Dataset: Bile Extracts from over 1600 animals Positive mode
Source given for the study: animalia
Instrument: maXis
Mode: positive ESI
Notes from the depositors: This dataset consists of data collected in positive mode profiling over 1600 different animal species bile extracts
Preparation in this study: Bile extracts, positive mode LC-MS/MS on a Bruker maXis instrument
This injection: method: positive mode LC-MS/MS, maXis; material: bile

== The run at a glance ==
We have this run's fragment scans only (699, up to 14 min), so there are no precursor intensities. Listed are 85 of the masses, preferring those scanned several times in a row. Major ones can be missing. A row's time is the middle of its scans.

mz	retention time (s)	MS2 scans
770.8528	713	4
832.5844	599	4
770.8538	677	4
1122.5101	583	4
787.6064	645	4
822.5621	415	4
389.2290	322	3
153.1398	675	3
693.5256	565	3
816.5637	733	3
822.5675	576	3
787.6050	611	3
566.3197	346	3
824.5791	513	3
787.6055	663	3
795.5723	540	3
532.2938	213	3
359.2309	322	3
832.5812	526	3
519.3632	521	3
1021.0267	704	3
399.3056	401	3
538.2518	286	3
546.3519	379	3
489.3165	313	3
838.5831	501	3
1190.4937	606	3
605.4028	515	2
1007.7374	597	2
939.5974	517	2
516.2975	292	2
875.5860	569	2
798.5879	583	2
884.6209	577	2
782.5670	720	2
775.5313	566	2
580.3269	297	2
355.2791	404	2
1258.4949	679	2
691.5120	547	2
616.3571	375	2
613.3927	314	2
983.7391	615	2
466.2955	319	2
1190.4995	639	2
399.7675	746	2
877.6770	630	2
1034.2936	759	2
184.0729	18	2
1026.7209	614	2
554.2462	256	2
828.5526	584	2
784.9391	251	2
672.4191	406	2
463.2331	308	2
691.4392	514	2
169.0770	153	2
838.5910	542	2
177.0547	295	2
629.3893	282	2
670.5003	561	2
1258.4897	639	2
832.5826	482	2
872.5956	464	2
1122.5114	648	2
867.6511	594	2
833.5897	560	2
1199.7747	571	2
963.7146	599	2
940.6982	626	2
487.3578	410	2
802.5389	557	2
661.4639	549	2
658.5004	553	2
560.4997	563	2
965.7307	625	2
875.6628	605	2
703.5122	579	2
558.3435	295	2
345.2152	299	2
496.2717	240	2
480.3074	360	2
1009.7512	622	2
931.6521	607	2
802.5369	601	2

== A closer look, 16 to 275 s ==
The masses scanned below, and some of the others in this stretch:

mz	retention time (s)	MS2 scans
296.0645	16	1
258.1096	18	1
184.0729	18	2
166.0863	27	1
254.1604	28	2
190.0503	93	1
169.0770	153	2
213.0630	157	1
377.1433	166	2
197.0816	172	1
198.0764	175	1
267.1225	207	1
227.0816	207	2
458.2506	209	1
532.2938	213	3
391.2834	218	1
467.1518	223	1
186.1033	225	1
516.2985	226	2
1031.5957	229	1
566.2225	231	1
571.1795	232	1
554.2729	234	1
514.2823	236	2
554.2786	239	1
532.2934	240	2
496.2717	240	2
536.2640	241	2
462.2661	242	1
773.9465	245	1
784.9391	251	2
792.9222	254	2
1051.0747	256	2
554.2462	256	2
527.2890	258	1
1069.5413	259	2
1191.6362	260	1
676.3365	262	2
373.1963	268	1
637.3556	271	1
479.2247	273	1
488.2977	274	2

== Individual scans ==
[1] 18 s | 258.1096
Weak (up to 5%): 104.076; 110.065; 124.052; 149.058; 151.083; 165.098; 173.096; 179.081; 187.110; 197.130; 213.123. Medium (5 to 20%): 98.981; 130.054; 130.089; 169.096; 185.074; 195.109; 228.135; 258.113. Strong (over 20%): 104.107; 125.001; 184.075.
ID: Composition C8H21NO6P+; not identified further.
Fragment ions:
- 104.107 = C5H14NO+
- 125.001 = C2H6O4P+
- 179.081 = C7H16O3P+ (CH5NO3 lost)
- 258.113 = precursor

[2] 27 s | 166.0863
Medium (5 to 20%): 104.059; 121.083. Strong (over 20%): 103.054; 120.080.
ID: [M+H]+ of C9H11NO2: Phenylalanine, NC(Cc1ccccc1)C(=O)O. Class: Carboxylic acids and derivatives.
Chance of each structure for C9H11NO2 [M+H]+:
- Phenylalanine, NC(Cc1ccccc1)C(=O)O, p=0.92
- not listed, p=0.08
Fragment ions:
- 103.054 = C8H7+ (CH5NO2 lost)
- 120.080 = C8H10N+ phenylalanine immonium

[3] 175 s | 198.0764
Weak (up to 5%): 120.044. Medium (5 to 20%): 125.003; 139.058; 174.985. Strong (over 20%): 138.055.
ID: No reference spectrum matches. Tentative formulas, best first: C9H12NO4+, score 0.19. Losses from the precursor: C2H4O2 to 138.055.

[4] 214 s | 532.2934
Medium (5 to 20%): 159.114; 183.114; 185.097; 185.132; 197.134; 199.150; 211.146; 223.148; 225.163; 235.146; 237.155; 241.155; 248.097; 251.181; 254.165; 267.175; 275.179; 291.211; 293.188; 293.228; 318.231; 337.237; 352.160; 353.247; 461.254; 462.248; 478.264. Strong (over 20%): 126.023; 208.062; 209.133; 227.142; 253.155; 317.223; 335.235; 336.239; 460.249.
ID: Likely formula C26H45NO8S ([M+H]+, ion C26H46NO8S+). Class: Steroids and steroid derivatives.
Chance of each structure for C26H45NO8S [M+H]+:
- CC(CCC(=O)NCCS(=O)(=O)O)C1CCC2(O)C3C(O)CC4CC(O)CC(O)C4(C)C3CCC12C, p=0.04
- CC(CCC(=O)NCCS(=O)(=O)O)C1CCC2C3C(O)C(O)C4CC(O)CCC4(C)C3CC(O)C12C (in silico), p=0.03
- CC(CCC(=O)NCCS(=O)(=O)O)C1CCC2C3C(O)CC4CC(O)CC(O)C4(C)C3CC(O)C12C (in silico), p=0.03
- not listed, p=0.90
Fragment ions:
- 126.023 = C2H8NO3S+
- 185.097 = C13H13O+
- 185.132 = C14H17+
- 199.150 = C12H23S+
- 209.133 = C16H17+
- 211.146 = C16H19+
- 223.148 = C17H19+
- 225.163 = C17H21+
- 227.142 = C16H19O+
- 235.146 = C18H19+
- 248.097 = C10H18NO4S+
- 267.175 = C19H23O+
- 275.179 = C21H23+
- 293.228 = C19H33S+
- 317.223 = C24H29+
- 335.235 = C24H31O+
- 353.247 = C24H33O2+
- 460.249 = C26H38NO4S+
- 462.248 = C22H40NO7S+ (C4H6O lost)
- 478.264 = C26H40NO5S+ (3 H2O lost)

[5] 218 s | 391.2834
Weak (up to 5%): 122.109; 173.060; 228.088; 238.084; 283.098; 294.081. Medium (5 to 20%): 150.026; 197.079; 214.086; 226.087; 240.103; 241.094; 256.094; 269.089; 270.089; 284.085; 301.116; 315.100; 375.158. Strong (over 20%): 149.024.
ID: Likely formula C24H38O4 ([M+H]+, ion C24H39O4+). Class: Benzene and substituted derivatives.
Fragment ions:
- 149.024 = C8H5O3+
- 173.060 = C11H9O2+

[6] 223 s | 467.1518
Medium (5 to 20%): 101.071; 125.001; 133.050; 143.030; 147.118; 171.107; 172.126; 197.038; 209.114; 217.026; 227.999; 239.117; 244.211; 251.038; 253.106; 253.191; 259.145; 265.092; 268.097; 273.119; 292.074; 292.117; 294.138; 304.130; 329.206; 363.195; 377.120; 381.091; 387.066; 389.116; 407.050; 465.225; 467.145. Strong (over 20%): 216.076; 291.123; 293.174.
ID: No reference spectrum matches. No confident formula. Losses from the precursor: C6H8O6 to 291.123. By mass alone: 147.118 C11H15+, 101.071 C4H9N2O+.

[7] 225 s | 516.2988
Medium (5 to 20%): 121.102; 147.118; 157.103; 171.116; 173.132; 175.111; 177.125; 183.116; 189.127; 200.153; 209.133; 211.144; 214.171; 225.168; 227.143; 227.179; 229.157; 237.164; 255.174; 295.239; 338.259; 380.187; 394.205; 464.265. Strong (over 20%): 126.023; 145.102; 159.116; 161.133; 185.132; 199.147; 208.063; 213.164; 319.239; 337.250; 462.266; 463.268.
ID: Likely taurohyocholic acid, CC(CCC(=O)NCCS(=O)(=O)O)C1CCC2C3C(O)C(O)C4CC(O)CCC4(C)C3CCC12C (C26H45NO7S, [M+H]+). Class: Steroids and steroid derivatives.
Chance of each structure for C26H45NO7S [M+H]+:
- taurohyocholic acid, CC(CCC(=O)NCCS(=O)(=O)O)C1CCC2C3C(O)C(O)C4CC(O)CCC4(C)C3CCC12C, p=0.71
- not listed, p=0.29
Fragment ions:
- 121.102 = C9H13+
- 126.023 = C2H8NO3S+
- 145.102 = C11H13+
- 147.118 = C11H15+
- 159.116 = C12H15+
- 161.133 = C12H17+
- 171.116 = C13H15+
- 173.132 = C13H17+
- 175.111 = C12H15O+
- 183.116 = C14H15+
- 185.132 = C14H17+
- 189.127 = C13H17O+
- 199.147 = C15H19+
- 208.063 = C7H14NO4S+ from *C(C)CCC(=O)NCCS(=O)(=O)O
- 209.133 = C16H17+
- 213.164 = C16H21+
- 225.168 = C14H25S+
- 227.143 = C16H19O+
- 227.179 = C17H23+
- 229.157 = C16H21O+
- 237.164 = C18H21+
- 255.174 = C18H23O+
- 337.250 = C24H33O+
- 462.266 = C26H40NO4S+ (3 H2O lost)
- 464.265 = C22H42NO7S+ (C4H4 lost)

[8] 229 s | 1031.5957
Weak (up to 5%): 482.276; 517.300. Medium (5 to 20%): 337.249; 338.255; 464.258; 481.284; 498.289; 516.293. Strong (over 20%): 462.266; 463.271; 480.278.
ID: Elutes with scan 7, and together they fit one molecule, C26H45NO7S, as [M+H]+ there and [2M+H]+ here. That would make the ion C52H91N2O14S2+.

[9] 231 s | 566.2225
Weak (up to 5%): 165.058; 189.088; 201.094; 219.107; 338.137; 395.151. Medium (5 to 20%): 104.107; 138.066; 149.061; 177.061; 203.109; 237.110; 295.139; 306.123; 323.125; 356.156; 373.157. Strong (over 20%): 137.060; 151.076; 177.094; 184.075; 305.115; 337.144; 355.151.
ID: Ion formula probably C27H36NO12+.
Fragment ions:
- 137.060 = C8H9O2+
- 149.061 = C9H9O2+
- 151.076 = C9H11O2+
- 295.139 = C12H23O8+
- 305.115 = C20H17O3+
- 323.125 = C20H19O4+
- 337.144 = C21H21O4+
- 338.137 = C20H20NO4+
- 355.151 = C21H23O5+

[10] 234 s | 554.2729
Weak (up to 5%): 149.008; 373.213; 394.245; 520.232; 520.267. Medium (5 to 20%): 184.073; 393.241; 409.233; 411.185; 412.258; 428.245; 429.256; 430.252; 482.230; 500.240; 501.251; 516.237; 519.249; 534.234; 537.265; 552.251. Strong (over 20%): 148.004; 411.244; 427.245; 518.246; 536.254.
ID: Likely formula C26H45NO8S ([M+Na]+, ion C26H45NNaO8S+). Class: Steroids and steroid derivatives.
Chance of each structure for C26H45NO8S [M+Na]+:
- CC(CCC(=O)NCCS(=O)(=O)O)C1CCC2C3C(O)C(O)C4CC(O)CCC4(C)C3CC(O)C12C (in silico), p=0.05
- CC(CCC(=O)NCCS(=O)(=O)O)C1CCC2C3C(O)CC4C(O)C(O)CCC4(C)C3CC(O)C12C, p=0.05
- CC(CCC(=O)NCCS(=O)(=O)O)C1CCC2(O)C3C(O)CC4CC(O)CC(O)C4(C)C3CCC12C, p=0.04
- CC(CCC(=O)NCCS(=O)(=O)O)C1C(O)CC2C3C(O)CC4CC(O)CCC4(C)C3CC(O)C21C (in silico), p=0.04
- not listed, p=0.82
Fragment ions:
- 411.185 = C21H31O6S+

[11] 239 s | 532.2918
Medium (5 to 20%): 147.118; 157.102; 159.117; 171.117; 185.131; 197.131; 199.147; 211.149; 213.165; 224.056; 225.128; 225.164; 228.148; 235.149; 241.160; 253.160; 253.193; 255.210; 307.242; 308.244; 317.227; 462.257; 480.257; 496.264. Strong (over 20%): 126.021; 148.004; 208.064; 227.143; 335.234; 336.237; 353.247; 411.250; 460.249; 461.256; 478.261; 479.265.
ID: Composition C26H46NO8S+; not identified further.
Fragment ions:
- 126.021 = C2H8NO3S+
- 147.118 = C11H15+
- 157.102 = C12H13+
- 159.117 = C12H15+
- 171.117 = C13H15+
- 185.131 = C14H17+
- 197.131 = C15H17+
- 199.147 = C15H19+
- 208.064 = C7H14NO4S+
- 211.149 = C16H19+
- 213.165 = C16H21+
- 224.056 = C10H10NO5+
- 225.128 = C16H17O+
- 225.164 = C17H21+
- 227.143 = C16H19O+
- 235.149 = C18H19+
- 253.193 = C19H25+
- 255.210 = C19H27+
- 307.242 = C23H31+
- 335.234 = C24H31O+
- 353.247 = C24H33O2+
- 460.249 = C26H38NO4S+
- 478.261 = C26H40NO5S+ (3 H2O lost)

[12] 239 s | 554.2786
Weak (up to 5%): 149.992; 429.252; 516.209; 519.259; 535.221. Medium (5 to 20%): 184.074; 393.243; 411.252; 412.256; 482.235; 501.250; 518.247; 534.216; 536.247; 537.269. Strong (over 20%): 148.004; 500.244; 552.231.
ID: Likely formula C26H45NO8S ([M+Na]+, ion C26H45NNaO8S+).

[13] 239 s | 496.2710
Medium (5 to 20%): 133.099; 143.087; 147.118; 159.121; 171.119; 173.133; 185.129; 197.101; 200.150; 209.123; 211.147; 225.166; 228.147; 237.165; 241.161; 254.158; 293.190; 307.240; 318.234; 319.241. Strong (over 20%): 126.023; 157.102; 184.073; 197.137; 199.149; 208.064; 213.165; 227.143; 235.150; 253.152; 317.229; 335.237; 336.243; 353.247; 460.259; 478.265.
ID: Composition C26H42NO6S+; not identified further. Class: Steroids and steroid derivatives.
Fragment ions:
- 126.023 = C2H8NO3S+
- 143.087 = C8H15S+
- 157.102 = C12H13+
- 159.121 = C9H19S+
- 171.119 = C10H19S+
- 173.133 = C13H17+
- 197.101 = C7H17O6+
- 197.137 = C12H21S+
- 199.149 = C15H19+
- 208.064 = C7H14NO4S+
- 211.147 = C16H19+
- 225.166 = C14H25S+
- 227.143 = C16H19O+
- 237.165 = C18H21+
- 241.161 = C14H25OS+
- 307.240 = C23H31+
- 319.241 = C24H31+
- 335.237 = C24H31O+
- 353.247 = C24H33O2+
- 478.265 = C26H40NO5S+ (H2O lost)

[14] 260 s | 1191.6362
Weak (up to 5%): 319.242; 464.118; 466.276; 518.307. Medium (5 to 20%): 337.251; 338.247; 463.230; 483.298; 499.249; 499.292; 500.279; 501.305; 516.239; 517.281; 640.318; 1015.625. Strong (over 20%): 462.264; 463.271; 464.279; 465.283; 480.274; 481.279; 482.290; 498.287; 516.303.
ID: Ion formula probably C60H96NaO22+. Another ion of the same compound would help confirm this.
Fragment ions:
- 463.271 = C26H39O7+

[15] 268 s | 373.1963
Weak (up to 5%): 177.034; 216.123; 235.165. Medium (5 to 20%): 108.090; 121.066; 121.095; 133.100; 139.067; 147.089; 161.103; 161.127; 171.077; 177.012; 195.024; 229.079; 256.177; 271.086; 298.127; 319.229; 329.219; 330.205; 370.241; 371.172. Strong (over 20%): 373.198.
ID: Composition C20H30NaO5+; not identified further. A better scan would help confirm this.

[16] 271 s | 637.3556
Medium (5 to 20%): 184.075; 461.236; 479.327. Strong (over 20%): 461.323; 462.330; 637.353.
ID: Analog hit: Cholic acid glucuronide | CC(CCC(=O)O)C1CCC2C3C(O)CC4CC(OC5OC(C(=O)O)C(O)C(O)C5O)CCC4(C)C3CC(O)C12C | [M+Na]+ | delta +30.0470 | +C2H6. So [M+Na]+ of C32H54O11. Treat the relationship as a lead only.
Fragment ions:
- 461.323 = C26H46NaO5+
- 637.353 = precursor

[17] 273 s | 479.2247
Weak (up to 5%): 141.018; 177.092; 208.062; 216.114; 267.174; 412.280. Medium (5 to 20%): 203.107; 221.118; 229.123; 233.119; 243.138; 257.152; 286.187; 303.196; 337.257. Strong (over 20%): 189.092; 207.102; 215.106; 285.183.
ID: Ion formula probably C25H35O9+.
Chance of each structure for C25H34O9 [M+H]+:
- 4-methoxy-17beta-estradiol 3-O-(beta-glucuronate), COc1c(OC2OC(C(=O)O)C(O)C(O)C2O)ccc2c1CCC1C2CCC2(C)C(O)CCC12, p=0.20
- 2-methoxy-17beta-estradiol 3-O-(beta-glucuronate), COc1cc2c(cc1OC1OC(C(=O)O)C(O)C(O)C1O)CCC1C2CCC2(C)C(O)CCC12, p=0.09
- not listed, p=0.71
Fragment ions:
- 141.018 = C6H5O4+
- 177.092 = C11H13O2+
- 189.092 = C12H13O2+
- 203.107 = C13H15O2+
- 207.102 = C12H15O3+
- 215.106 = C14H15O2+
- 221.118 = C13H17O3+
- 229.123 = C15H17O2+
- 233.119 = C14H17O3+
- 243.138 = C16H19O2+
- 257.152 = C17H21O2+
- 267.174 = C19H23O+
- 285.183 = C19H25O2+
- 303.196 = C19H27O3+

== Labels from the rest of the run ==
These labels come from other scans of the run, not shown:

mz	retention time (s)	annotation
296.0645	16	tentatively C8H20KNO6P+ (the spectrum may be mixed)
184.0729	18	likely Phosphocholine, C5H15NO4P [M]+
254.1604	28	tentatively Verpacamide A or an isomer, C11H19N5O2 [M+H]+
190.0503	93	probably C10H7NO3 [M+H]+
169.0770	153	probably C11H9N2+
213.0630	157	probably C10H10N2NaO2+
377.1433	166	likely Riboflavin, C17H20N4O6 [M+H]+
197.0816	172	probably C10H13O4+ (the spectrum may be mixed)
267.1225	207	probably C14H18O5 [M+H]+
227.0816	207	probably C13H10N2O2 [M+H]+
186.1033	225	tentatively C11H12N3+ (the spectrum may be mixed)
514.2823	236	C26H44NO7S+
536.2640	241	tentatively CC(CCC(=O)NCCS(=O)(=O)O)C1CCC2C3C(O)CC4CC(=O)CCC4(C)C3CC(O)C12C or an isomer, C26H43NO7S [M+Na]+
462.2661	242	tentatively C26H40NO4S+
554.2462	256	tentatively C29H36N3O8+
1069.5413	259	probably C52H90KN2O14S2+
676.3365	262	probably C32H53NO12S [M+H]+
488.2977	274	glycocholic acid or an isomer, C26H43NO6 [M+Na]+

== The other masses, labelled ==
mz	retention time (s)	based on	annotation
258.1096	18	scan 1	C8H21NO6P+
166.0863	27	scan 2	Phenylalanine, C9H11NO2 [M+H]+
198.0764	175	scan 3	unknown
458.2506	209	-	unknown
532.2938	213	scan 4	probably C26H45NO8S [M+H]+
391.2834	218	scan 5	probably C24H38O4 [M+H]+
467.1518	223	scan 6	unknown
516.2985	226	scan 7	likely taurohyocholic acid, C26H45NO7S [M+H]+
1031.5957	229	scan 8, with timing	probably [2M+H]+ of the molecule that gives 516.2985 (likely taurohyocholic acid)
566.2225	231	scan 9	tentatively C27H36NO12+
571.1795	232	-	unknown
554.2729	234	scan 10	probably C26H45NO8S [M+Na]+
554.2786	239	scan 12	probably C26H45NO8S [M+Na]+
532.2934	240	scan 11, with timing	probably [M+H]+ of the molecule that gives 554.2786 (C26H45NO8S)
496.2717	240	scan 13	C26H42NO6S+
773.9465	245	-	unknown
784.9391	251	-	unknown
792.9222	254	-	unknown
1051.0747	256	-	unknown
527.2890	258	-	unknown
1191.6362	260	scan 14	tentatively C60H96NaO22+
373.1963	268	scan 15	probably C20H30NaO5+
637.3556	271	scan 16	probably C32H54O11 [M+Na]+
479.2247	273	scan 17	tentatively C25H35O9+

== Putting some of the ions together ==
- At 226 s, 2 masses probably come from one molecule, likely taurohyocholic acid (C26H45NO7S): 516.2985 [M+H]+ and 1031.5957 [2M+H]+.
- At 239 s, 2 masses probably come from one molecule, C26H45NO8S: 554.2786 [M+Na]+ and 532.2934 [M+H]+.